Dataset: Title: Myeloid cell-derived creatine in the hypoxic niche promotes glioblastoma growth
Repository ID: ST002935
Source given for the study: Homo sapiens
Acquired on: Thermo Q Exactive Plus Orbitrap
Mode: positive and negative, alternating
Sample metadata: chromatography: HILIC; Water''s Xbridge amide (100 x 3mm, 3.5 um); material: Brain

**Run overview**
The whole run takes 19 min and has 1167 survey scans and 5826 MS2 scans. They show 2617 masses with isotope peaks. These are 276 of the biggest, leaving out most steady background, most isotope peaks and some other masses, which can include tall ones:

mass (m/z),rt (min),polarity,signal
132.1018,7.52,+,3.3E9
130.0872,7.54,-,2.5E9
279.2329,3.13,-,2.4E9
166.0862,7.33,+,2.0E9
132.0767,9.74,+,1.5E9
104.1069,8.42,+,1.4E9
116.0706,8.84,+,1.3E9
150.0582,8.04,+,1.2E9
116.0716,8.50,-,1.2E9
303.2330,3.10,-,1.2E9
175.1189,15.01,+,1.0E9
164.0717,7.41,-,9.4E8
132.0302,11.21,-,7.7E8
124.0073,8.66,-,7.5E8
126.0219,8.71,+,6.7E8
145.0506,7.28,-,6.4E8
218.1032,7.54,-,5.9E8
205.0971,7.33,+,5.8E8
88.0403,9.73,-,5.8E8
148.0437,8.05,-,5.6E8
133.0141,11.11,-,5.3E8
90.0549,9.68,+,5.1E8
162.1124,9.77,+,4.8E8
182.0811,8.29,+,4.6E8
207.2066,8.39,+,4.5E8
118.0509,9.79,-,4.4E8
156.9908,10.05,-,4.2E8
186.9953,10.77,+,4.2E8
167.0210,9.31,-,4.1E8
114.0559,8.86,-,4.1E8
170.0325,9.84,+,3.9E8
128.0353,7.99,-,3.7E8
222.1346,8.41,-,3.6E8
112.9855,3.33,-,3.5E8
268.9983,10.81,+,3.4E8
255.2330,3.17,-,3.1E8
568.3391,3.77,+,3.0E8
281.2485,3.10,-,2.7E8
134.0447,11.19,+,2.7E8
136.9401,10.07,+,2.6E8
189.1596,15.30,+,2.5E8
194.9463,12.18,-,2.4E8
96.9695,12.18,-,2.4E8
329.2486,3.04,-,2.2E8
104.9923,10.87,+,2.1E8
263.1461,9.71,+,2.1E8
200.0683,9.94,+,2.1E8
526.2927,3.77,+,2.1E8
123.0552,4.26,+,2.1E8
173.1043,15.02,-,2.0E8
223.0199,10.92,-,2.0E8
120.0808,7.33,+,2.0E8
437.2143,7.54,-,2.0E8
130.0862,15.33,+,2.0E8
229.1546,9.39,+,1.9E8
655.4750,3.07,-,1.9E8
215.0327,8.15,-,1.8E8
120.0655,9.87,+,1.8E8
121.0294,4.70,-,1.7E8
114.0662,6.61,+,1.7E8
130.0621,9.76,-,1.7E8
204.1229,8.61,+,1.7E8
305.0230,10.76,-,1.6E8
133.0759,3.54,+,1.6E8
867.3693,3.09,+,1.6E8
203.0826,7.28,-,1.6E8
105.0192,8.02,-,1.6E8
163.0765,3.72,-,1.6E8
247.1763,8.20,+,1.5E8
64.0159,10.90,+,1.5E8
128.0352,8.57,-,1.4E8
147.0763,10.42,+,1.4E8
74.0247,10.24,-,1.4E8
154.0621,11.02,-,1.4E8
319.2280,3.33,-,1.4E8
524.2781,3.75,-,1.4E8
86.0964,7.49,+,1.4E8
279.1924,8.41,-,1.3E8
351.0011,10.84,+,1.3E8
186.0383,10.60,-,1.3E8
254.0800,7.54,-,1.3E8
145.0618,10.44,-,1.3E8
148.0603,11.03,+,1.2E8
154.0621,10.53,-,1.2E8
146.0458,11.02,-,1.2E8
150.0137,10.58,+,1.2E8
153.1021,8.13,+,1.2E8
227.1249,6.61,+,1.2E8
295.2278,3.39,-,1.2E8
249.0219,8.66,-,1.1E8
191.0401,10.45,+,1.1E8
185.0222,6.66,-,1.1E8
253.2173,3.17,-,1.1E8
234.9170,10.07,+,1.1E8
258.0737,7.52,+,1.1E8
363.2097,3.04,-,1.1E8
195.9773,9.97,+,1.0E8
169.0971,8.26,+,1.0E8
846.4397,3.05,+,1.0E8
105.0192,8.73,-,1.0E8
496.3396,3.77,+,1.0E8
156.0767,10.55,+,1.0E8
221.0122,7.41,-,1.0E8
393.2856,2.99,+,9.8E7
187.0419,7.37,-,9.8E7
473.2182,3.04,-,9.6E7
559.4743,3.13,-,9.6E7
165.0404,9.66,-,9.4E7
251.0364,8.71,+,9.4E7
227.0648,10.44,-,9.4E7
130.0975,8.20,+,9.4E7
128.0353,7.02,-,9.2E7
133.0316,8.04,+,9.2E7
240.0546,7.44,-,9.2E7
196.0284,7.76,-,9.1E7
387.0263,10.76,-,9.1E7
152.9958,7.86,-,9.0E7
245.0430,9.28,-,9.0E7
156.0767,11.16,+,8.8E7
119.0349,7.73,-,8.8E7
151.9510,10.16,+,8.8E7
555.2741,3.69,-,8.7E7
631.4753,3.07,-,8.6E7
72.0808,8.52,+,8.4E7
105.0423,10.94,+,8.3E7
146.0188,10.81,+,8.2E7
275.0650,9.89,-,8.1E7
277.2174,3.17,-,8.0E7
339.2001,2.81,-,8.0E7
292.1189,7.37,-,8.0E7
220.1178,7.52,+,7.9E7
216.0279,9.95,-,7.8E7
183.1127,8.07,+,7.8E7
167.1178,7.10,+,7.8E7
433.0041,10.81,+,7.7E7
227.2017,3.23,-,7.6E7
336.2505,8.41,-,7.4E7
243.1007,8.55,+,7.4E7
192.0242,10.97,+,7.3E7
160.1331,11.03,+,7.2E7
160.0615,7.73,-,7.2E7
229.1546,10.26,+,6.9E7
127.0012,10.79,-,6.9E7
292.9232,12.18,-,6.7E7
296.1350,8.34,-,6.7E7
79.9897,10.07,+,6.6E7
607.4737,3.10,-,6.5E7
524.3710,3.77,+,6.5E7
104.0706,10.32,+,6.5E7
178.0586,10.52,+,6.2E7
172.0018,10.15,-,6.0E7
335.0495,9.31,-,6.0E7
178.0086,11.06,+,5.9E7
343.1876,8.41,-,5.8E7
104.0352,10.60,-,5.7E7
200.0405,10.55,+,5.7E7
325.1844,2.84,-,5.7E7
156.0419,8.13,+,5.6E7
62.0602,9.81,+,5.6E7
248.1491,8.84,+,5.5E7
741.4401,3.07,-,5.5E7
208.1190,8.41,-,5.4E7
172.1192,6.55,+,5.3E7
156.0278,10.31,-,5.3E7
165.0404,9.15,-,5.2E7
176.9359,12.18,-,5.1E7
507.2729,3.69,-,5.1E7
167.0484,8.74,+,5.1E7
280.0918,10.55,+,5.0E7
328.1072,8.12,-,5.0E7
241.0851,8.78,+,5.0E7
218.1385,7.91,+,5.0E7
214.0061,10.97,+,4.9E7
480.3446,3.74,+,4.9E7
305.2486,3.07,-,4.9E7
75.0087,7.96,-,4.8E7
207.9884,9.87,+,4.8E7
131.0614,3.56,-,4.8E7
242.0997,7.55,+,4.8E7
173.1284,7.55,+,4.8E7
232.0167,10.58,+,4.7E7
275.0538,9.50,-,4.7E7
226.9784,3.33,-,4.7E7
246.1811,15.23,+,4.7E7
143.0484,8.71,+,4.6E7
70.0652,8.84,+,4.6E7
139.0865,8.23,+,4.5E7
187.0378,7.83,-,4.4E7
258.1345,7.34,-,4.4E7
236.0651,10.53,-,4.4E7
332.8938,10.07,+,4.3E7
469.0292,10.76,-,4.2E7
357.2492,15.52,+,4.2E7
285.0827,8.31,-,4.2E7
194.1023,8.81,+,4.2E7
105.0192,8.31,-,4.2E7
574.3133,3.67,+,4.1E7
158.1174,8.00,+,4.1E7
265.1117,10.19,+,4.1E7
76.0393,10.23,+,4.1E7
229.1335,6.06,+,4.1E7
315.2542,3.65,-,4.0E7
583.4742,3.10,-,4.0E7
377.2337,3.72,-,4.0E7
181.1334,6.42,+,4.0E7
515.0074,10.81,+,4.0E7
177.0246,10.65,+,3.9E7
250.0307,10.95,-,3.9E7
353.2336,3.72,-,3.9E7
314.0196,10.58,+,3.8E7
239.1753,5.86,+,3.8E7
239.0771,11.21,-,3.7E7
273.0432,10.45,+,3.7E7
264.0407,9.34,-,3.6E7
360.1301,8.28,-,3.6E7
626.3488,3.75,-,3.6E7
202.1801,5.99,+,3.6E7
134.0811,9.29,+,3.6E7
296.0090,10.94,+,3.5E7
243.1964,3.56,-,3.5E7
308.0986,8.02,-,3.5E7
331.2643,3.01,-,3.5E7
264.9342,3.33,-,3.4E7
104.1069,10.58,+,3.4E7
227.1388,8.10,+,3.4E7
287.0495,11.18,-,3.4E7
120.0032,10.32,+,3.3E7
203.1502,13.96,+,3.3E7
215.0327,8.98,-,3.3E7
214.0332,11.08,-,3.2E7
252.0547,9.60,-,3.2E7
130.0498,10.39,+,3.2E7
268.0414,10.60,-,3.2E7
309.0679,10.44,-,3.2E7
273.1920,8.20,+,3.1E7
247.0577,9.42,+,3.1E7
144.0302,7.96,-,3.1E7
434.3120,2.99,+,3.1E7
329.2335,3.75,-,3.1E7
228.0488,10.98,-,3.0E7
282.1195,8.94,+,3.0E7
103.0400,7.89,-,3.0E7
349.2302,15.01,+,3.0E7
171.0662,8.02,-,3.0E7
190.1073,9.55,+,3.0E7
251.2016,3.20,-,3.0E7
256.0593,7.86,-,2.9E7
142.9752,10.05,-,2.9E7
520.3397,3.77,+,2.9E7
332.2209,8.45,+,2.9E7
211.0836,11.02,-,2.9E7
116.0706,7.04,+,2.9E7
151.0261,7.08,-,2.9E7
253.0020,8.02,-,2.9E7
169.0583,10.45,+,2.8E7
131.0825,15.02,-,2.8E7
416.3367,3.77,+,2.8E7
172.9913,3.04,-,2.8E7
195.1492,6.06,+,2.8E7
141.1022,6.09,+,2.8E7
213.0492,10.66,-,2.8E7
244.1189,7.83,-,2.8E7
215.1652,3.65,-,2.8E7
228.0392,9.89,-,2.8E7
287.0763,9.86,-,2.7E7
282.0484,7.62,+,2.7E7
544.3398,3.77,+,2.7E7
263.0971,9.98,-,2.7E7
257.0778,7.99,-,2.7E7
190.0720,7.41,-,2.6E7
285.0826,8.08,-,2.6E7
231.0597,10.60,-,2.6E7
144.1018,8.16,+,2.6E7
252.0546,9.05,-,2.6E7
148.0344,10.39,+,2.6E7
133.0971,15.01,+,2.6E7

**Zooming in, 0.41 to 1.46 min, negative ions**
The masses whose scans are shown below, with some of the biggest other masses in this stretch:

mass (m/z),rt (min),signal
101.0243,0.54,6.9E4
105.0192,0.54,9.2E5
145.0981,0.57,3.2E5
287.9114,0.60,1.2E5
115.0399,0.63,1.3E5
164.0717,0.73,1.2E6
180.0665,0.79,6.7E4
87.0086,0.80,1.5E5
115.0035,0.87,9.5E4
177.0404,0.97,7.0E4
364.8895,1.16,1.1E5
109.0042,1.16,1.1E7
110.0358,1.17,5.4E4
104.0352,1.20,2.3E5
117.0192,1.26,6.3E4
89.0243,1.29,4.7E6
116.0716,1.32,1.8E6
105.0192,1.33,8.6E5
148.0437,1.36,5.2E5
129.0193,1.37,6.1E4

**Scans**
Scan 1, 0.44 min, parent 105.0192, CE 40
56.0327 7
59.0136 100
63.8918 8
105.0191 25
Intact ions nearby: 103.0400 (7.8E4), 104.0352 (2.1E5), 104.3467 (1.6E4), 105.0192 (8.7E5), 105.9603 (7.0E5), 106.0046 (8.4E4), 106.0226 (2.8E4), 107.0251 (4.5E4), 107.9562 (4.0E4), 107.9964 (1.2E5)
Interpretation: The ion is C3H5O4-. Estimated probability 1.00.
Annotated peaks:
  59.0136 C2H3O2- (CH2O2 lost)
  105.0191 C3H5O4- (precursor)

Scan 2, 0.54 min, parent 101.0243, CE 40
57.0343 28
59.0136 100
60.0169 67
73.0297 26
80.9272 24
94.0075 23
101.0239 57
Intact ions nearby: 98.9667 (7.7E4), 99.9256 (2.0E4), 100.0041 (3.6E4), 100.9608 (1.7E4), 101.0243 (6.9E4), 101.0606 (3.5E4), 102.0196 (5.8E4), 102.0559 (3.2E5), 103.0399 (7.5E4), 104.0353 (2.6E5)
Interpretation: The ion is C4H5O3-. Estimated probability 1.00.
Annotated peaks:
  57.0343 C3H5O- (CO2 lost)
  59.0136 C2H3O2- (C2H2O lost)
  73.0297 C3H5O2- (CO lost)
  101.0239 C4H5O3- (precursor)

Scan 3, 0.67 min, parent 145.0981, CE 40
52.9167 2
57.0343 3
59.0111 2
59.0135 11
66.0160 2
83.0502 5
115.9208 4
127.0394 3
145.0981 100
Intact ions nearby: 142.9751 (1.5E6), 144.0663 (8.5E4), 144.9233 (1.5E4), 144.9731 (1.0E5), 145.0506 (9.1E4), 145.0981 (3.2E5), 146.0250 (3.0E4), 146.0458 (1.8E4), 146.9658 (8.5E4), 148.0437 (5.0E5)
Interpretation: The ion is C6H13N2O2-. Estimated probability 0.93.
Annotated peaks:
  57.0343 C3H5O- (C3H8N2O lost)
  59.0135 C2H3O2- (C4H10N2 lost)
  83.0502 C5H7O- (CH6N2O lost)
  145.0981 C6H13N2O2- (precursor)

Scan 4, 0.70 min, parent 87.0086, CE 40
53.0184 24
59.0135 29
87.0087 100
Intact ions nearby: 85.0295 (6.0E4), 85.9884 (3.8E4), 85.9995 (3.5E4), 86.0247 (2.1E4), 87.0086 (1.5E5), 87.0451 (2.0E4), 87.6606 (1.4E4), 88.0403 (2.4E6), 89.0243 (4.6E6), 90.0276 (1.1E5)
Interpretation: The ion is C3H3O3-. This ion alone may not settle the call. Estimated probability 0.98.
Annotated peaks:
  59.0135 C2H3O2- (CO lost)
  87.0087 C3H3O3- (precursor)

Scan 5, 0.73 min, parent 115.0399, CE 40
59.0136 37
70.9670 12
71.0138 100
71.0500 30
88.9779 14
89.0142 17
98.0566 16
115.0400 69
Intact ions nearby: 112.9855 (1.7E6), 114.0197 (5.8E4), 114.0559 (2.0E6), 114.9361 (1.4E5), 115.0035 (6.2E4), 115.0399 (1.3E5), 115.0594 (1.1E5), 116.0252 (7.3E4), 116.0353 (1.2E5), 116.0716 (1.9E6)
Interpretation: The ion is C5H7O3-. Estimated probability 1.00.
Annotated peaks:
  59.0136 C2H3O2- (C3H4O lost)
  71.0138 C3H3O2- (C2H4O lost)
  71.0500 C4H7O- (CO2 lost)
  115.0400 C5H7O3- (precursor)

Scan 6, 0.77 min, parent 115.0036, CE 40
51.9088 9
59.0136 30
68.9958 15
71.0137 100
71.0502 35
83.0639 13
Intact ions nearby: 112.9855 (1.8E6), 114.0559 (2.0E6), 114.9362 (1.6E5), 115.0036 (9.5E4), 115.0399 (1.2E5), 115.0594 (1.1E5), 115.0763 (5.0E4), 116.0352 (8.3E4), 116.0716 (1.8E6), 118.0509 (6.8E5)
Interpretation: The ion is C4H3O4-. Estimated probability 1.00.
Annotated peaks:
  59.0136 C2H3O2- (C2O2 lost)
  71.0137 C3H3O2- (CO2 lost)

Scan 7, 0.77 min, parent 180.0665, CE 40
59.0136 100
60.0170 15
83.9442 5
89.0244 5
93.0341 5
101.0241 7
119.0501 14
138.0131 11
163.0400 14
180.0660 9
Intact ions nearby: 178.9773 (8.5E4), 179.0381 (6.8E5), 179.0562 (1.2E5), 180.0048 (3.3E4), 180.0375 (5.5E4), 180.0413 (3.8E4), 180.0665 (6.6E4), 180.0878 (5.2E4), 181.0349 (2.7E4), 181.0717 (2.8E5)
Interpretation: Low-mass fragments fit 101.0241 C4H5O3-, 59.0136 C2H3O2-. The spectrum may be mixed.

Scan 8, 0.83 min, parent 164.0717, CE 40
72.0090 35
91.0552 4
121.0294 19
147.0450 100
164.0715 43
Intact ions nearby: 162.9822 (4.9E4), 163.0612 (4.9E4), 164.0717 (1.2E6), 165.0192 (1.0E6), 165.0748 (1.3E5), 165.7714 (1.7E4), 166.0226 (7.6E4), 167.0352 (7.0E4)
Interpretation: [M-H]- of C9H11NO2: Phenylalanine, NC(Cc1ccccc1)C(=O)O, or an isomer much like it. Estimated probability 0.95. Likely class: Carboxylic acids and derivatives.
Possible structures for C9H11NO2 [M-H]- (probability):
  Phenylalanine, NC(Cc1ccccc1)C(=O)O (48%)
  none of these (52%)
Annotated peaks:
  72.0090 C2H2NO2- (C7H8 lost)
  91.0552 C7H7- (C2H3NO2 lost)
  121.0294 C7H5O2- (C2H5N lost)
  147.0450 C9H7O2- (NH3 lost)
  164.0715 C9H10NO2- (precursor)

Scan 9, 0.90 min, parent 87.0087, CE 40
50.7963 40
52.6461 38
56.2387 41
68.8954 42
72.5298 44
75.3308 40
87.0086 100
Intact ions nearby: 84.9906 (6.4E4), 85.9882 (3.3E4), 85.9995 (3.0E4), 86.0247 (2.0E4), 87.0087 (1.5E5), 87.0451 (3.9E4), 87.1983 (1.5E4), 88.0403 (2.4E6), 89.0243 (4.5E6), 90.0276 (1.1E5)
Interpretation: The ion is C3H3O3-. This ion alone may not settle the call. Some main peaks are unassigned, so the spectrum may be mixed.

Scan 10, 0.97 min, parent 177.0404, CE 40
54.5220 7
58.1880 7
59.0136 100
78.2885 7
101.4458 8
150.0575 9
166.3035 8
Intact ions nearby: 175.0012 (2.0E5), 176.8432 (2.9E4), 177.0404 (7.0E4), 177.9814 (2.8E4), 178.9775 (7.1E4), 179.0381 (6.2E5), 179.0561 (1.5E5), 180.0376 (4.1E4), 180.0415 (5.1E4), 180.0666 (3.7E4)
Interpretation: Best ion formula, uncertain: C6H9O6-. This ion alone may not settle the call. Estimated probability 0.88.
Annotated peaks:
  59.0136 C2H3O2- (C4H6O4 lost)

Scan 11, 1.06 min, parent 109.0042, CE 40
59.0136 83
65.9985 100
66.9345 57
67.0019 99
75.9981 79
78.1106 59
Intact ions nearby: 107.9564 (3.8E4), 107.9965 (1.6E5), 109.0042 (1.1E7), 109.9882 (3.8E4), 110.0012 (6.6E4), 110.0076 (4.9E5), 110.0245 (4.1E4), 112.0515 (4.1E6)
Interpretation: Best ion formula, uncertain: C4HN2O2-. Some main peaks are unassigned, so the spectrum may be mixed.

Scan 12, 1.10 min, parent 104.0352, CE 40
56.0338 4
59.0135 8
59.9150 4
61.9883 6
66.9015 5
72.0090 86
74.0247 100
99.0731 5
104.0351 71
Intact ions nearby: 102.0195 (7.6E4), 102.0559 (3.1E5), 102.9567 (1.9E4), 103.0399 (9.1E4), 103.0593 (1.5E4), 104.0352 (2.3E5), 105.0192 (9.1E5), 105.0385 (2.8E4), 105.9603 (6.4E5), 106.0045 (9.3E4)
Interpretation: Tentatively SERINE, NC(CO)C(=O)O or a related isomer (C3H7NO3, [M-H]-). Estimated probability 0.61. Likely class: Carboxylic acids and derivatives.
Possible structures for C3H7NO3 [M-H]- (probability):
  SERINE, NC(CO)C(=O)O (44%)
  none of these (56%)
Annotated peaks:
  59.0135 C2H3O2- (CH3NO lost)
  72.0090 C2H2NO2- (CH4O lost)
  74.0247 C2H4NO2- (CH2O lost)
  104.0351 C3H6NO3- (precursor)

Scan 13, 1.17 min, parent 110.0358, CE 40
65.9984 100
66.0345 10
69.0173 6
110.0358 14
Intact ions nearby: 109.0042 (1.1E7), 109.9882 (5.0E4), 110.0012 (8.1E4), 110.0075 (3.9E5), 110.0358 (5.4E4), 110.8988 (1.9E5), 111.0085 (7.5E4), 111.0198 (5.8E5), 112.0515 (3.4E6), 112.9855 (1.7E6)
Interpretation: Ion C4H4N3O-, likely [M-H]- of C4H5N3O; structure open. Estimated probability 0.99.
Possible structures for C4H5N3O [M-H]- (probability):
  5-amino-1H-pyridazin-4-one, Nc1c[nH]ncc1=O (6%)
  4-amino-1H-pyrimidin-6-one, Nc1cc(=O)[nH]cn1 (5%)
  none of these (89%)
Annotated peaks:
  65.9984 C3NO- (CH4N2 lost)
  110.0358 C4H4N3O- (precursor)

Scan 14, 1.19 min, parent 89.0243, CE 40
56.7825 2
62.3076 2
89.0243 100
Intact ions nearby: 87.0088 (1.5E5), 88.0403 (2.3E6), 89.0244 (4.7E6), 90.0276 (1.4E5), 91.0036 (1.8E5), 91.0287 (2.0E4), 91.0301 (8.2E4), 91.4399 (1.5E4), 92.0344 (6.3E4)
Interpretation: Best ion formula, uncertain: C3H5O3-. This scan alone may not settle the call.

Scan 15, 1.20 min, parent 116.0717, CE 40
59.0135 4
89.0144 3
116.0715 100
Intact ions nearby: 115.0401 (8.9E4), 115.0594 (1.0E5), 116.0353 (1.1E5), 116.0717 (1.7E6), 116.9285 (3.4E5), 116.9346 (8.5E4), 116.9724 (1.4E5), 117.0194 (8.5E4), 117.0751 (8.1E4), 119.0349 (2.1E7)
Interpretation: The ion is C5H10NO2-. This scan alone may not settle the call. Estimated probability 0.98.
Annotated peaks:
  59.0135 C2H3O2- (C3H7N lost)
  116.0715 C5H10NO2- (precursor)

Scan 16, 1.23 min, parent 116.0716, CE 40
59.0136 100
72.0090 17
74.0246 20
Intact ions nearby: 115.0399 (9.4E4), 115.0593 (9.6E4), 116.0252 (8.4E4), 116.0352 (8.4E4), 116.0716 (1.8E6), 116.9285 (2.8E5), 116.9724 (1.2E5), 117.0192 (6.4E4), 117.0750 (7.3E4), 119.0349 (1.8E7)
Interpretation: The ion is C5H10NO2-. Estimated probability 1.00. Likely class: Carboxylic acids and derivatives.
Annotated peaks:
  59.0136 C2H3O2- (C3H7N lost)
  72.0090 C2H2NO2- (C3H8 lost)
  74.0246 C2H4NO2- (C3H6 lost)

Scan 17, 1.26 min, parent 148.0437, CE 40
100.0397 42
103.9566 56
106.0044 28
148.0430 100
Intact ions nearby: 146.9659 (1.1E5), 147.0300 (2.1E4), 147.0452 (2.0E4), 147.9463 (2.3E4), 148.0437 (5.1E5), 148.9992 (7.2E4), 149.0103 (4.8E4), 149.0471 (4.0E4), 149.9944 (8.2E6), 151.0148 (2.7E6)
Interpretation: The ion is C5H10NO2S-.

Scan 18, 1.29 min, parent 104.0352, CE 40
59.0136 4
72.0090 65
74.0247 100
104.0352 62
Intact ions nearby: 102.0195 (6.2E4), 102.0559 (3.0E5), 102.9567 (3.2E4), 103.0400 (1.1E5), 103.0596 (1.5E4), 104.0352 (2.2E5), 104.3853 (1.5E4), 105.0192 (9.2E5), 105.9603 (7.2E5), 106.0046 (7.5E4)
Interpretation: Tentatively SERINE, NC(CO)C(=O)O or a related isomer (C3H7NO3, [M-H]-). Estimated probability 0.62. Likely class: Carboxylic acids and derivatives.
Possible structures for C3H7NO3 [M-H]- (probability):
  SERINE, NC(CO)C(=O)O (44%)
  none of these (56%)
Annotated peaks:
  59.0136 C2H3O2- (CH3NO lost)
  72.0090 C2H2NO2- (CH4O lost)
  74.0247 C2H4NO2- (CH2O lost)
  104.0352 C3H6NO3- (precursor)

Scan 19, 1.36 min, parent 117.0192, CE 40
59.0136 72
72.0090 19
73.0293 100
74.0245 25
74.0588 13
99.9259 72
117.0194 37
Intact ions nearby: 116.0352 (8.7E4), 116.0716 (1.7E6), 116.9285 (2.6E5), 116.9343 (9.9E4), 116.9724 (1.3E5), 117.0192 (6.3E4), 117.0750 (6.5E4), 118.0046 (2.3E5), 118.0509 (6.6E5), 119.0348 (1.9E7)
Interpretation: The ion is C4H5O4-. Estimated probability 1.00.
Annotated peaks:
  59.0136 C2H3O2- (C2H2O2 lost)
  73.0293 C3H5O2- (CO2 lost)
  117.0194 C4H5O4- (precursor)

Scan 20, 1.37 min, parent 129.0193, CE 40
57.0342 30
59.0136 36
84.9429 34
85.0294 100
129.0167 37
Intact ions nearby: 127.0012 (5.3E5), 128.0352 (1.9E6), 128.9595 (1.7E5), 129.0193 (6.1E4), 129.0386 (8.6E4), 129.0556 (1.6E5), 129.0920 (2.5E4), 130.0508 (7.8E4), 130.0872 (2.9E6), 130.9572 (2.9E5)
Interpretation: The ion is C5H5O4-. Estimated probability 1.00.
Annotated peaks:
  57.0342 C3H5O- (C2O3 lost)
  59.0136 C2H3O2- (C3H2O2 lost)
  85.0294 C4H5O2- (CO2 lost)

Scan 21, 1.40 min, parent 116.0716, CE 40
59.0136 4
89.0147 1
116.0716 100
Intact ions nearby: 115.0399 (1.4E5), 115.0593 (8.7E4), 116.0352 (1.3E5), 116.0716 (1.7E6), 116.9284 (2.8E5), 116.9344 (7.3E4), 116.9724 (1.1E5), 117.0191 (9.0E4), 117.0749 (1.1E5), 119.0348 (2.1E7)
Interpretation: The ion is C5H10NO2-. Estimated probability 1.00. Likely class: Carboxylic acids and derivatives.
Annotated peaks:
  59.0136 C2H3O2- (C3H7N lost)
  116.0716 C5H10NO2- (precursor)

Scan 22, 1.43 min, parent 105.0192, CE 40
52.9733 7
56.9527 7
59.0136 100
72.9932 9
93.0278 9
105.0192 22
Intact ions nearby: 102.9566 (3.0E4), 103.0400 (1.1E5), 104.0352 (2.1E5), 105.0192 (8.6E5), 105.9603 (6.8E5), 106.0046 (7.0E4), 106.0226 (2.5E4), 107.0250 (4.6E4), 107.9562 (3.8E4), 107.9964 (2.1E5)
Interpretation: The ion is C3H5O4-. Estimated probability 1.00. Likely class: Organooxygen compounds.
Annotated peaks:
  59.0136 C2H3O2- (CH2O2 lost)
  72.9932 C2HO3- (CH4O lost)
  105.0192 C3H5O4- (precursor)

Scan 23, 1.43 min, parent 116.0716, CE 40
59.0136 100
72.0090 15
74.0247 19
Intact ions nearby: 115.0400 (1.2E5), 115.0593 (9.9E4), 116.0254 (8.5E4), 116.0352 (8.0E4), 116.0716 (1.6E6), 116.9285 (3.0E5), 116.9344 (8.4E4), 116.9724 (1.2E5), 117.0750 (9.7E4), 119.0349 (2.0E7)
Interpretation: The ion is C5H10NO2-. Estimated probability 1.00. Likely class: Carboxylic acids and derivatives.
Annotated peaks:
  59.0136 C2H3O2- (C3H7N lost)
  72.0090 C2H2NO2- (C3H8 lost)
  74.0247 C2H4NO2- (C3H6 lost)

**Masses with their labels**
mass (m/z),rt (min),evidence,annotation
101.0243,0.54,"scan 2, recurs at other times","C4H5O3- (perhaps background, or a peak's tail)"
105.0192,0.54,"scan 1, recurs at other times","C3H5O4- (perhaps background, or a peak's tail)"
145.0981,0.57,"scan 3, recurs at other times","C6H13N2O2- (perhaps background, or a peak's tail)"
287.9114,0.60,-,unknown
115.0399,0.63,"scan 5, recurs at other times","C5H7O3- (perhaps background, or a peak's tail)"
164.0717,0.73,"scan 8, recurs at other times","Phenylalanine or an isomer, C9H11NO2 [M-H]- (perhaps background, or a peak's tail)"
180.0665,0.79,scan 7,unknown
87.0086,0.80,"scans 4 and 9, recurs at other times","probably C3H3O3- (perhaps background, or a peak's tail)"
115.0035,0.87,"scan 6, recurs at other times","C4H3O4- (perhaps background, or a peak's tail)"
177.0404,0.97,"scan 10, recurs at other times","tentatively C6H9O6- (perhaps background, or a peak's tail)"
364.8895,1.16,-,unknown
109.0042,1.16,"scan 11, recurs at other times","tentatively C4HN2O2- (the spectrum may be mixed) (perhaps background, or a peak's tail)"
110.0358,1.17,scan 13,probably C4H5N3O [M-H]-
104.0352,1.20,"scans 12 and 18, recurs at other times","tentatively SERINE or an isomer, C3H7NO3 [M-H]- (perhaps background, or a peak's tail)"
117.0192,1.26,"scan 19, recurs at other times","C4H5O4- (perhaps background, or a peak's tail)"
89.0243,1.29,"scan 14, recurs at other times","tentatively C3H5O3- (perhaps background, or a peak's tail)"
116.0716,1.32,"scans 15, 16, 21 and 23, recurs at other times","probably C5H10NO2- (perhaps background, or a peak's tail)"
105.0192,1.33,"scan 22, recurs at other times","C3H5O4- (perhaps background, or a peak's tail)"
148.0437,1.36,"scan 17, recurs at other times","probably C5H10NO2S- (perhaps background, or a peak's tail)"
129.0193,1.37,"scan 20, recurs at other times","C5H5O4- (perhaps background, or a peak's tail)"